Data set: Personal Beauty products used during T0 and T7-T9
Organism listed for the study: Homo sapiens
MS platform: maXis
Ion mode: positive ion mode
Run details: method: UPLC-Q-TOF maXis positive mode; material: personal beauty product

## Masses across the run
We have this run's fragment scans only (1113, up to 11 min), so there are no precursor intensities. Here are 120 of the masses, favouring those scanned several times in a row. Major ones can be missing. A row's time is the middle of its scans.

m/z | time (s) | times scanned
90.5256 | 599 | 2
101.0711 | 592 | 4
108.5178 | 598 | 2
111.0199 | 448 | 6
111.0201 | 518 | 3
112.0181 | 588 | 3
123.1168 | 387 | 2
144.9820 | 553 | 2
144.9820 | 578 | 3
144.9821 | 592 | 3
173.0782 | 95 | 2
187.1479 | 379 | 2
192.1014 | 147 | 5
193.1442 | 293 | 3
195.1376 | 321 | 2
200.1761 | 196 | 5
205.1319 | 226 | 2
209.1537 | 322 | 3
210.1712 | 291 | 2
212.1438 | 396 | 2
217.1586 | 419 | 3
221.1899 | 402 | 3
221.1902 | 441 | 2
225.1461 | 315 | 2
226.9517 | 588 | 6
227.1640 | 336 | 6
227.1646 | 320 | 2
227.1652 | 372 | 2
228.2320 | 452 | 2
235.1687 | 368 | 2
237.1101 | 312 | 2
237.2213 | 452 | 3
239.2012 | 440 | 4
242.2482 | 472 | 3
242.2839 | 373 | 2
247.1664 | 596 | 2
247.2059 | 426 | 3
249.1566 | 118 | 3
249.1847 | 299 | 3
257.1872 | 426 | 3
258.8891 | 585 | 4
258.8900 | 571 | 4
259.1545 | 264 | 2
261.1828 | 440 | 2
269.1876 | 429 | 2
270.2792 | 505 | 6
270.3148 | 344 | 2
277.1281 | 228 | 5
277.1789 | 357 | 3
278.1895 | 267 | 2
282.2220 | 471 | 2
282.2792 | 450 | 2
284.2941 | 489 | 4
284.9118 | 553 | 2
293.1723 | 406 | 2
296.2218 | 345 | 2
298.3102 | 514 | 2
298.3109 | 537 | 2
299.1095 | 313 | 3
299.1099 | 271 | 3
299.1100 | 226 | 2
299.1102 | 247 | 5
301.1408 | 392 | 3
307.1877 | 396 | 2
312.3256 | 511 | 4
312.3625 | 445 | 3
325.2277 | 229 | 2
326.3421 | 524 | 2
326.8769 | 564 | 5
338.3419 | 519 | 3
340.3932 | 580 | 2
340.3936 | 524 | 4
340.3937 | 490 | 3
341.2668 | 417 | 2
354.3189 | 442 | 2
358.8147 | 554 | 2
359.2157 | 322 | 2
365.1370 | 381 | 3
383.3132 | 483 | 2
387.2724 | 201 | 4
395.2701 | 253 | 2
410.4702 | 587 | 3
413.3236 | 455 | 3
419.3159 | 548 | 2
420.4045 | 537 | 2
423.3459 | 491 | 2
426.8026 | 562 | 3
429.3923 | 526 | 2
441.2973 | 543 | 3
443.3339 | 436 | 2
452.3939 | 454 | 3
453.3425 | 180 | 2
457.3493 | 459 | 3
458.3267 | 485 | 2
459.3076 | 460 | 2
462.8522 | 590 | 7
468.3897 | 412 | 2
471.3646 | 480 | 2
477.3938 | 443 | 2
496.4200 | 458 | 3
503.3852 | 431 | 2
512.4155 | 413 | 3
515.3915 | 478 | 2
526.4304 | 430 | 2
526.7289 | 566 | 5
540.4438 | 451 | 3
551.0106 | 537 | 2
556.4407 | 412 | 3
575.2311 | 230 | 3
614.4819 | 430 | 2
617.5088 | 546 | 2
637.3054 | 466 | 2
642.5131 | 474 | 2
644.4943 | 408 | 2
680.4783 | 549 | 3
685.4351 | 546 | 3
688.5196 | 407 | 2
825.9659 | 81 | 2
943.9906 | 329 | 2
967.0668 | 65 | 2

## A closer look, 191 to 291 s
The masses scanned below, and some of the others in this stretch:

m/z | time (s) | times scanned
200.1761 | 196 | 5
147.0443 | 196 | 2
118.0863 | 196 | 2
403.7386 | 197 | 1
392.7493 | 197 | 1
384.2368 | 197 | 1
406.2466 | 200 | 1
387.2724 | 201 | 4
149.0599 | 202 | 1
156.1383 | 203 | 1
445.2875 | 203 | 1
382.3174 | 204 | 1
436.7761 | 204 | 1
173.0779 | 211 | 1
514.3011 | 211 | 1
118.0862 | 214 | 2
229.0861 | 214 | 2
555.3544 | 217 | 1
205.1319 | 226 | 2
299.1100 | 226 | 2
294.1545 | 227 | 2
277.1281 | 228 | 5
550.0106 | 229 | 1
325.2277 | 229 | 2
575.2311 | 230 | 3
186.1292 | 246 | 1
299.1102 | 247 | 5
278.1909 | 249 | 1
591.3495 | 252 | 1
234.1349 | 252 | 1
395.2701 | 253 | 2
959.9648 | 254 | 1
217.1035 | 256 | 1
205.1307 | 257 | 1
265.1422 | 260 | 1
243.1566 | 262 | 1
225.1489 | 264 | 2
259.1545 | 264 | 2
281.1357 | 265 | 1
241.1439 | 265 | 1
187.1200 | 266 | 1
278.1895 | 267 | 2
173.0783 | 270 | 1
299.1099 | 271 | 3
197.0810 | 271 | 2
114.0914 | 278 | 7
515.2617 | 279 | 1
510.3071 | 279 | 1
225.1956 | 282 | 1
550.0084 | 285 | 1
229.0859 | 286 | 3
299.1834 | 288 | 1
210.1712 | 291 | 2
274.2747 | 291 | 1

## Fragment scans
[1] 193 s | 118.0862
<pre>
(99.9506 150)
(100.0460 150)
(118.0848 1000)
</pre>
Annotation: Best ion formula, uncertain: C5H12NO2+.

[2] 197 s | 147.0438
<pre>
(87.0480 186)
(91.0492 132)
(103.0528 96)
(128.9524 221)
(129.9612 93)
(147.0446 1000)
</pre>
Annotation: Ion formula C9H7O2+; adduct and structure open. This scan alone may not settle the call.

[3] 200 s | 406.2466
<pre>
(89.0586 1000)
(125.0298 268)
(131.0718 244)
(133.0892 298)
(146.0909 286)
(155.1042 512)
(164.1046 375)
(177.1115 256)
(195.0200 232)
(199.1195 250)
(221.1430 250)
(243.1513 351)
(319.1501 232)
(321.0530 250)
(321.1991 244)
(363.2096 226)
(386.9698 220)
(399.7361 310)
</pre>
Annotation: Fragments with one fitting formula: 146.0909 C5H12N3O2+, 89.0586 C4H9O2+. Often a marker: 89.0586 (polyethylene glycol unit); isomers are possible.

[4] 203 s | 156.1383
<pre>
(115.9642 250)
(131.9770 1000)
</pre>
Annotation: Best ion formula, uncertain: C9H18NO+. Possibly formed in the source.

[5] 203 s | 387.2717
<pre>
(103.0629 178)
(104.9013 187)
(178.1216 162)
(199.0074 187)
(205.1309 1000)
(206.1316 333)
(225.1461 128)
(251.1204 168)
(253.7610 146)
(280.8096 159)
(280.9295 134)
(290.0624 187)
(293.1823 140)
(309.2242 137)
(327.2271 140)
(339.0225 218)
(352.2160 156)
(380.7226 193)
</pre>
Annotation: Ion formula C20H36N4NaO2+; adduct and structure open. This scan alone may not settle the call.

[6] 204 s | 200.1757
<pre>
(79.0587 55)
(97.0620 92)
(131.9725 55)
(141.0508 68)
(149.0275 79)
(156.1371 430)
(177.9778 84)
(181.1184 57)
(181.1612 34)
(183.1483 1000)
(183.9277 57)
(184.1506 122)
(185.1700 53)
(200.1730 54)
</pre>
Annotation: Best ion formula, uncertain: C10H22N3O+. Another ion of the same compound would help confirm this.

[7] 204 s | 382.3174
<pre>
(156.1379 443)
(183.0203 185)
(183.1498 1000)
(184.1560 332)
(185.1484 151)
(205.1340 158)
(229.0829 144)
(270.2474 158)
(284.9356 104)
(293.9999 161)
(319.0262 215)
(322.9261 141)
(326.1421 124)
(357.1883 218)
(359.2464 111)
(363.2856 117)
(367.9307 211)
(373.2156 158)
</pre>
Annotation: Best ion formula, uncertain: C20H40N5O2+. Another ion of the same compound would help confirm this.

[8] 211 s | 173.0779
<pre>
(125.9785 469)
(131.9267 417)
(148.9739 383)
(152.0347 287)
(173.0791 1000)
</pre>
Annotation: Best ion formula, uncertain: C6H14NaO4+. Another ion of the same compound would help confirm this. Some main peaks are unassigned, so the spectrum may be mixed.

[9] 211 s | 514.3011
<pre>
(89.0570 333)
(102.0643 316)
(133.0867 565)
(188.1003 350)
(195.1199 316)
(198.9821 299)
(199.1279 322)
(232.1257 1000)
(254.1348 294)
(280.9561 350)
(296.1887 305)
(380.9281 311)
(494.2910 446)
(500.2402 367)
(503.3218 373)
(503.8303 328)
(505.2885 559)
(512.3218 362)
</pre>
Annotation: Precursor loses HF to 494.2910.

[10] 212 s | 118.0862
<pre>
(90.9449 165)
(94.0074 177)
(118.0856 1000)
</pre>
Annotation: Best ion formula, uncertain: C5H12NO2+.

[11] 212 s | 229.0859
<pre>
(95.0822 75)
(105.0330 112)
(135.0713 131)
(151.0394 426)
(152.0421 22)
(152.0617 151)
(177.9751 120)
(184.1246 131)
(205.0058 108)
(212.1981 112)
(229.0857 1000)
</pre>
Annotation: Fragments: 151.0394 C8H7O3+, 105.0330 C7H5O+. Likely formula C14H12O3 ([M+H]+, ion C14H13O3+).
Possible structures for C14H12O3 [M+H]+ (probability):
oxybenzone, COc1ccc(C(=O)c2ccccc2)c(O)c1 (47%)
(2-hydroxy-5-methoxyphenyl)-phenylmethanone, COc1ccc(O)c(C(=O)c2ccccc2)c1 (7%)
(4-hydroxy-3-methoxyphenyl)-phenylmethanone, COc1cc(C(=O)c2ccccc2)ccc1O (3%)
other (43%)

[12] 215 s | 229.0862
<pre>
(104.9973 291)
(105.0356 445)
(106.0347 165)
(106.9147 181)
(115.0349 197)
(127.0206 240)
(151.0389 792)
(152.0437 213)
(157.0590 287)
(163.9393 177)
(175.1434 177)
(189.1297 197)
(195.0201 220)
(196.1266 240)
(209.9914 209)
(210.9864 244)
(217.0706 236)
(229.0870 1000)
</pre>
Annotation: Likely formula C14H12O3 ([M+H]+, ion C14H13O3+). Some main peaks are unassigned, so the spectrum may be mixed.

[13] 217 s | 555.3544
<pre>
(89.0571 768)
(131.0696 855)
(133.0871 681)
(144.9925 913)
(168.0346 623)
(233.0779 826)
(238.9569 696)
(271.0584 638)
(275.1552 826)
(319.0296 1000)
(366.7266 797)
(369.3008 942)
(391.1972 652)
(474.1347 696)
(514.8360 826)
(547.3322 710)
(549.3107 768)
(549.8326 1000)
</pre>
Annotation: Best ion formula, uncertain: C26H47N6O7+. The call may need more than this one scan. Some main peaks are unassigned, so the spectrum may be mixed.

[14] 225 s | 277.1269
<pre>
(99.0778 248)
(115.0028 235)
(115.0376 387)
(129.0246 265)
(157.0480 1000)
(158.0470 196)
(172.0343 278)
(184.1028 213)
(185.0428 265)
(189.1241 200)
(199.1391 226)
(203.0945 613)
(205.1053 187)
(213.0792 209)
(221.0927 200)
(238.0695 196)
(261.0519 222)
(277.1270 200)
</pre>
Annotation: Assigned ions: 205.1053 C9H17O5+, 157.0480 C7H9O4+, 115.0376 C5H7O3+, 115.0028 C4H3O4+. Triethyl citrate, CCOC(=O)CC(O)(CC(=O)OCC)C(=O)OCC or a close isomer (C12H20O7, [M+H]+). Some main peaks are unassigned, so the spectrum may be mixed.

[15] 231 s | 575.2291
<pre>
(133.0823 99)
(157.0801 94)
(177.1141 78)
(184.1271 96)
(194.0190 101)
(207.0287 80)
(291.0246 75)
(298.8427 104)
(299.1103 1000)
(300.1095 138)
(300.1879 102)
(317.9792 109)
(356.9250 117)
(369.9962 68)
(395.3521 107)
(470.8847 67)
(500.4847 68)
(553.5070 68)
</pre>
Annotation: Appears at about the same time as scan 14, and the two masses fit one molecule, C12H20O7, as [M+H]+ there and [2M+Na]+ here. Tentatively Triethyl citrate, CCOC(=O)CC(O)(CC(=O)OCC)C(=O)OCC (C12H20O7, [2M+Na]+). Another ion of the same compound would help confirm this.

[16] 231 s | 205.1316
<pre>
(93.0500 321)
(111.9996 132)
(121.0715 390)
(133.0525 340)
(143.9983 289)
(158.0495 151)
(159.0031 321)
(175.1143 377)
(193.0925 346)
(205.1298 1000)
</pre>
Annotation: Best ion formula, uncertain: C10H18N2NaO+. Another ion of the same compound would help confirm this. Some main peaks are unassigned, so the spectrum may be mixed.

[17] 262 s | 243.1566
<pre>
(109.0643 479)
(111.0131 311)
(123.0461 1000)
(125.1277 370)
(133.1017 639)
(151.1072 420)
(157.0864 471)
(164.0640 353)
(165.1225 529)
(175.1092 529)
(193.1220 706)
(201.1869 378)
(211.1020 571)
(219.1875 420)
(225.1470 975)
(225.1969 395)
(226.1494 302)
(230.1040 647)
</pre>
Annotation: Precursor loses H2O to 225.1470. Fragments with one fitting formula: 165.1225 C6H17N2O3+.

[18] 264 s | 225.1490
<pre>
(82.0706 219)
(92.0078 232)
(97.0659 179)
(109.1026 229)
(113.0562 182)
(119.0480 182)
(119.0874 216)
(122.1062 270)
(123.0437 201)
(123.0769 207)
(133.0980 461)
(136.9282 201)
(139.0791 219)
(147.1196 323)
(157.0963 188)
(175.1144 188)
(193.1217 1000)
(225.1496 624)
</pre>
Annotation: Assigned ions: 193.1217 C12H17O2+, 123.0437 C7H7O2+, 119.0480 C8H7O+, 97.0659 C6H9O+. Ion formula C13H21O3+; adduct and structure open. Some main peaks are unassigned, so the spectrum may be mixed.

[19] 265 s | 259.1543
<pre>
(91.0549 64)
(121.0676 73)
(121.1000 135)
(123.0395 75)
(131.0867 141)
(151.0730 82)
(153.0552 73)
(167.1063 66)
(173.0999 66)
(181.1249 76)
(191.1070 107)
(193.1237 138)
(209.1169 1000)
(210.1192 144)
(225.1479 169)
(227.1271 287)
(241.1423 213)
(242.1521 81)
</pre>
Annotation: Assigned ions: 241.1423 C13H21O4+, 227.1271 C12H19O4+, 209.1169 C12H17O3+, 131.0867 C10H11+. Likely formula C13H22O5 ([M+H]+, ion C13H23O5+).

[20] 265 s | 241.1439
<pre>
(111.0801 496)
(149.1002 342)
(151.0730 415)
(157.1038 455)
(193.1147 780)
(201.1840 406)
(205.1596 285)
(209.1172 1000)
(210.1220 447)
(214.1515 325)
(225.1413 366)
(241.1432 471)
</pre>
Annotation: Ion formula C13H21O4+; adduct and structure open. Another ion of the same compound would help confirm this. Some main peaks are unassigned, so the spectrum may be mixed.

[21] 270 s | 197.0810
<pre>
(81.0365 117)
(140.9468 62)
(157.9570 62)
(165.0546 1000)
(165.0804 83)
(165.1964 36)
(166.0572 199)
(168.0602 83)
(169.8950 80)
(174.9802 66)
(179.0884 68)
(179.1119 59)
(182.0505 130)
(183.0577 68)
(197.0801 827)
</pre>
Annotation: Best ion formula, uncertain: C10H13O4+.
Possible structures for C10H12O4 [M+H]+ (probability):
methyl 4,6-dihydroxy-2,3-dimethylbenzoate, COC(=O)c1c(O)cc(O)c(C)c1C (5%)
Sparassol, COC(=O)c1c(C)cc(OC)cc1O (3%)
methyl 2,3-dihydroxy-4,6-dimethylbenzoate, COC(=O)c1c(C)cc(C)c(O)c1O (3%)
other (89%)

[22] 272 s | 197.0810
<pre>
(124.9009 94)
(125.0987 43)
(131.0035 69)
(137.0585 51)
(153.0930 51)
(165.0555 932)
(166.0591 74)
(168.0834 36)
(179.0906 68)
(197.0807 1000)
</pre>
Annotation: Assigned ions: 165.0555 C9H9O3+, 137.0585 C8H9O2+. Likely formula C10H12O4 ([M+H]+, ion C10H13O4+).

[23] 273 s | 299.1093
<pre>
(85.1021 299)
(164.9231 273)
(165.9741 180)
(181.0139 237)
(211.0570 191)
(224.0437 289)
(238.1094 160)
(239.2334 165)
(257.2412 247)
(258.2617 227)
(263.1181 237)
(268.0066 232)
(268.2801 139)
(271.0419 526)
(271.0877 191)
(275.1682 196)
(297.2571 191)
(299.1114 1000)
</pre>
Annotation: Fragments with one fitting formula: 85.1021 C6H13+.

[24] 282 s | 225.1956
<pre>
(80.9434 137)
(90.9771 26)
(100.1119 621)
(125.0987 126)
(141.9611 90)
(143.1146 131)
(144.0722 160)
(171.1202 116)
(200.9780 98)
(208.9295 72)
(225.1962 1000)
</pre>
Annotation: Tentatively Dicyclohexylurea, O=C(NC1CCCCC1)NC1CCCCC1 (C13H24N2O, [M+H]+).

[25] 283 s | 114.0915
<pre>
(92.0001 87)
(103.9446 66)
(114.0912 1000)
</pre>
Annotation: Best ion formula, uncertain: C6H12NO+. This scan alone may not settle the call.

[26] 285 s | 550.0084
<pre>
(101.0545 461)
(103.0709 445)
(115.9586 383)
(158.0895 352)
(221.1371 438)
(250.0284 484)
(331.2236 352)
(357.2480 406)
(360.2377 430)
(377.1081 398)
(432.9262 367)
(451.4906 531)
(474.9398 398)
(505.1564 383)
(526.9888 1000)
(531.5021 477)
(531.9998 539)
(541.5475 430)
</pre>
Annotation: Precursor loses H2O to 531.9998.

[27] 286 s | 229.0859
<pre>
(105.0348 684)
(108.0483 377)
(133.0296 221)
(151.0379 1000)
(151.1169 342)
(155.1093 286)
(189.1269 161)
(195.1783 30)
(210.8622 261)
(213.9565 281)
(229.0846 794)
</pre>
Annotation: Fragment formulas: 151.0379 C8H7O3+, 133.0296 C8H5O2+, 105.0348 C7H5O+. Tentatively oxybenzone, COc1ccc(C(=O)c2ccccc2)c(O)c1 (C14H12O3, [M+H]+).
Possible structures for C14H12O3 [M+H]+ (probability):
oxybenzone, COc1ccc(C(=O)c2ccccc2)c(O)c1 (56%)
other (44%)

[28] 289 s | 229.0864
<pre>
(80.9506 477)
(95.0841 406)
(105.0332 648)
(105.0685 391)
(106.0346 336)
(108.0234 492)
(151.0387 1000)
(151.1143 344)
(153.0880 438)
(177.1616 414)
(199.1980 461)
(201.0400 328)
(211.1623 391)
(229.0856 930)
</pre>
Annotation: Assigned product ions: 151.0387 C8H7O3+, 105.0685 C8H9+, 105.0332 C7H5O+. Tentatively oxybenzone, COc1ccc(C(=O)c2ccccc2)c(O)c1 or a related isomer (C14H12O3, [M+H]+).

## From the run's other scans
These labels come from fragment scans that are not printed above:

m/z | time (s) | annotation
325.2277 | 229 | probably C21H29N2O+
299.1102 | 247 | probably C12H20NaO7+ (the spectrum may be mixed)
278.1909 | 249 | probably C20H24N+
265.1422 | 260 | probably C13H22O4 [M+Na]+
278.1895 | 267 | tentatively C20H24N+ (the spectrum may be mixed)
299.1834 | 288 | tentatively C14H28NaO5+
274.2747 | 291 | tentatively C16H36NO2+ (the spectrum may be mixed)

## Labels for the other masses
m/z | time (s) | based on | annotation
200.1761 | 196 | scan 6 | tentatively C10H22N3O+
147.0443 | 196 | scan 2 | probably C9H7O2+
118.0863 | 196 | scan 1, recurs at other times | tentatively C5H12NO2+ (perhaps background, or a peak's tail)
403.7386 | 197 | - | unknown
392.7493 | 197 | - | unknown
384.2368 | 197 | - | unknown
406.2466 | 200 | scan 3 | unknown
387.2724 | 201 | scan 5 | probably C20H36N4NaO2+
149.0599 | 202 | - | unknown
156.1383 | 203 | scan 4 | tentatively C9H18NO+
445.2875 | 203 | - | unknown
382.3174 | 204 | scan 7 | tentatively C20H40N5O2+
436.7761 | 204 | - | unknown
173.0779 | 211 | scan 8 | tentatively C6H14NaO4+ (the spectrum may be mixed)
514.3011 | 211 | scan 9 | unknown
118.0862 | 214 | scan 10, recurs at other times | tentatively C5H12NO2+ (perhaps background, or a peak's tail)
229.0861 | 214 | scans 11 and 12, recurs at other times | probably C14H12O3 [M+H]+ (perhaps background, or a peak's tail)
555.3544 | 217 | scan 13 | tentatively C26H47N6O7+ (the spectrum may be mixed)
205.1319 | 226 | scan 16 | tentatively C10H18N2NaO+ (the spectrum may be mixed)
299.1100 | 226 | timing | probably [M+Na]+ of the molecule that gives 277.1281 (likely Triethyl citrate or an isomer), usually a lab contaminant
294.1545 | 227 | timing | probably [M+NH4]+ of the molecule that gives 277.1281 (likely Triethyl citrate or an isomer), usually a lab contaminant
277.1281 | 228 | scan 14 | likely Triethyl citrate or an isomer, C12H20O7 [M+H]+ (the spectrum may be mixed), usually a lab contaminant
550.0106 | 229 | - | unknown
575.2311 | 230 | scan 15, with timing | probably [2M+Na]+ of the molecule that gives 277.1281 (likely Triethyl citrate or an isomer), usually a lab contaminant
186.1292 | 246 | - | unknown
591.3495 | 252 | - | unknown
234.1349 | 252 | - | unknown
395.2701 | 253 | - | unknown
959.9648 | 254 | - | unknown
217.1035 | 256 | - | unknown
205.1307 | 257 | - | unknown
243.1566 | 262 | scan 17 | unknown
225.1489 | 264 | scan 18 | probably C13H21O3+ (the spectrum may be mixed)
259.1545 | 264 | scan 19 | probably C13H22O5 [M+H]+
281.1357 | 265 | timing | probably [M+Na]+ of the molecule that gives 259.1545 (C13H22O5)
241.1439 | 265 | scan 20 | probably C13H21O4+ (the spectrum may be mixed)
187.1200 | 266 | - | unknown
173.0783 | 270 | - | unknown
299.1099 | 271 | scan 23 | unknown
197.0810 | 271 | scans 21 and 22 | probably C10H12O4 [M+H]+
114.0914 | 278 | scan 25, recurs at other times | tentatively C6H12NO+ (perhaps background, or a peak's tail)
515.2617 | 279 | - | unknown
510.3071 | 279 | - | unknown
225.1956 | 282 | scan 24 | tentatively Dicyclohexylurea, C13H24N2O [M+H]+, usually a lab contaminant
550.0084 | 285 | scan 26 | unknown
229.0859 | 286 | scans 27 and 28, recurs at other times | tentatively oxybenzone, C14H12O3 [M+H]+ (perhaps background, or a peak's tail)
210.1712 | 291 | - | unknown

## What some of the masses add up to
- At 228 s, 4 masses probably come from one molecule, likely Triethyl citrate or an isomer (C12H20O7), usually a lab contaminant: 277.1281 [M+H]+, 299.1100 [M+Na]+, 294.1545 [M+NH4]+ and 575.2311 [2M+Na]+.
- At 264 s, 2 masses probably come from one molecule, C13H22O5: 259.1545 [M+H]+ and 281.1357 [M+Na]+.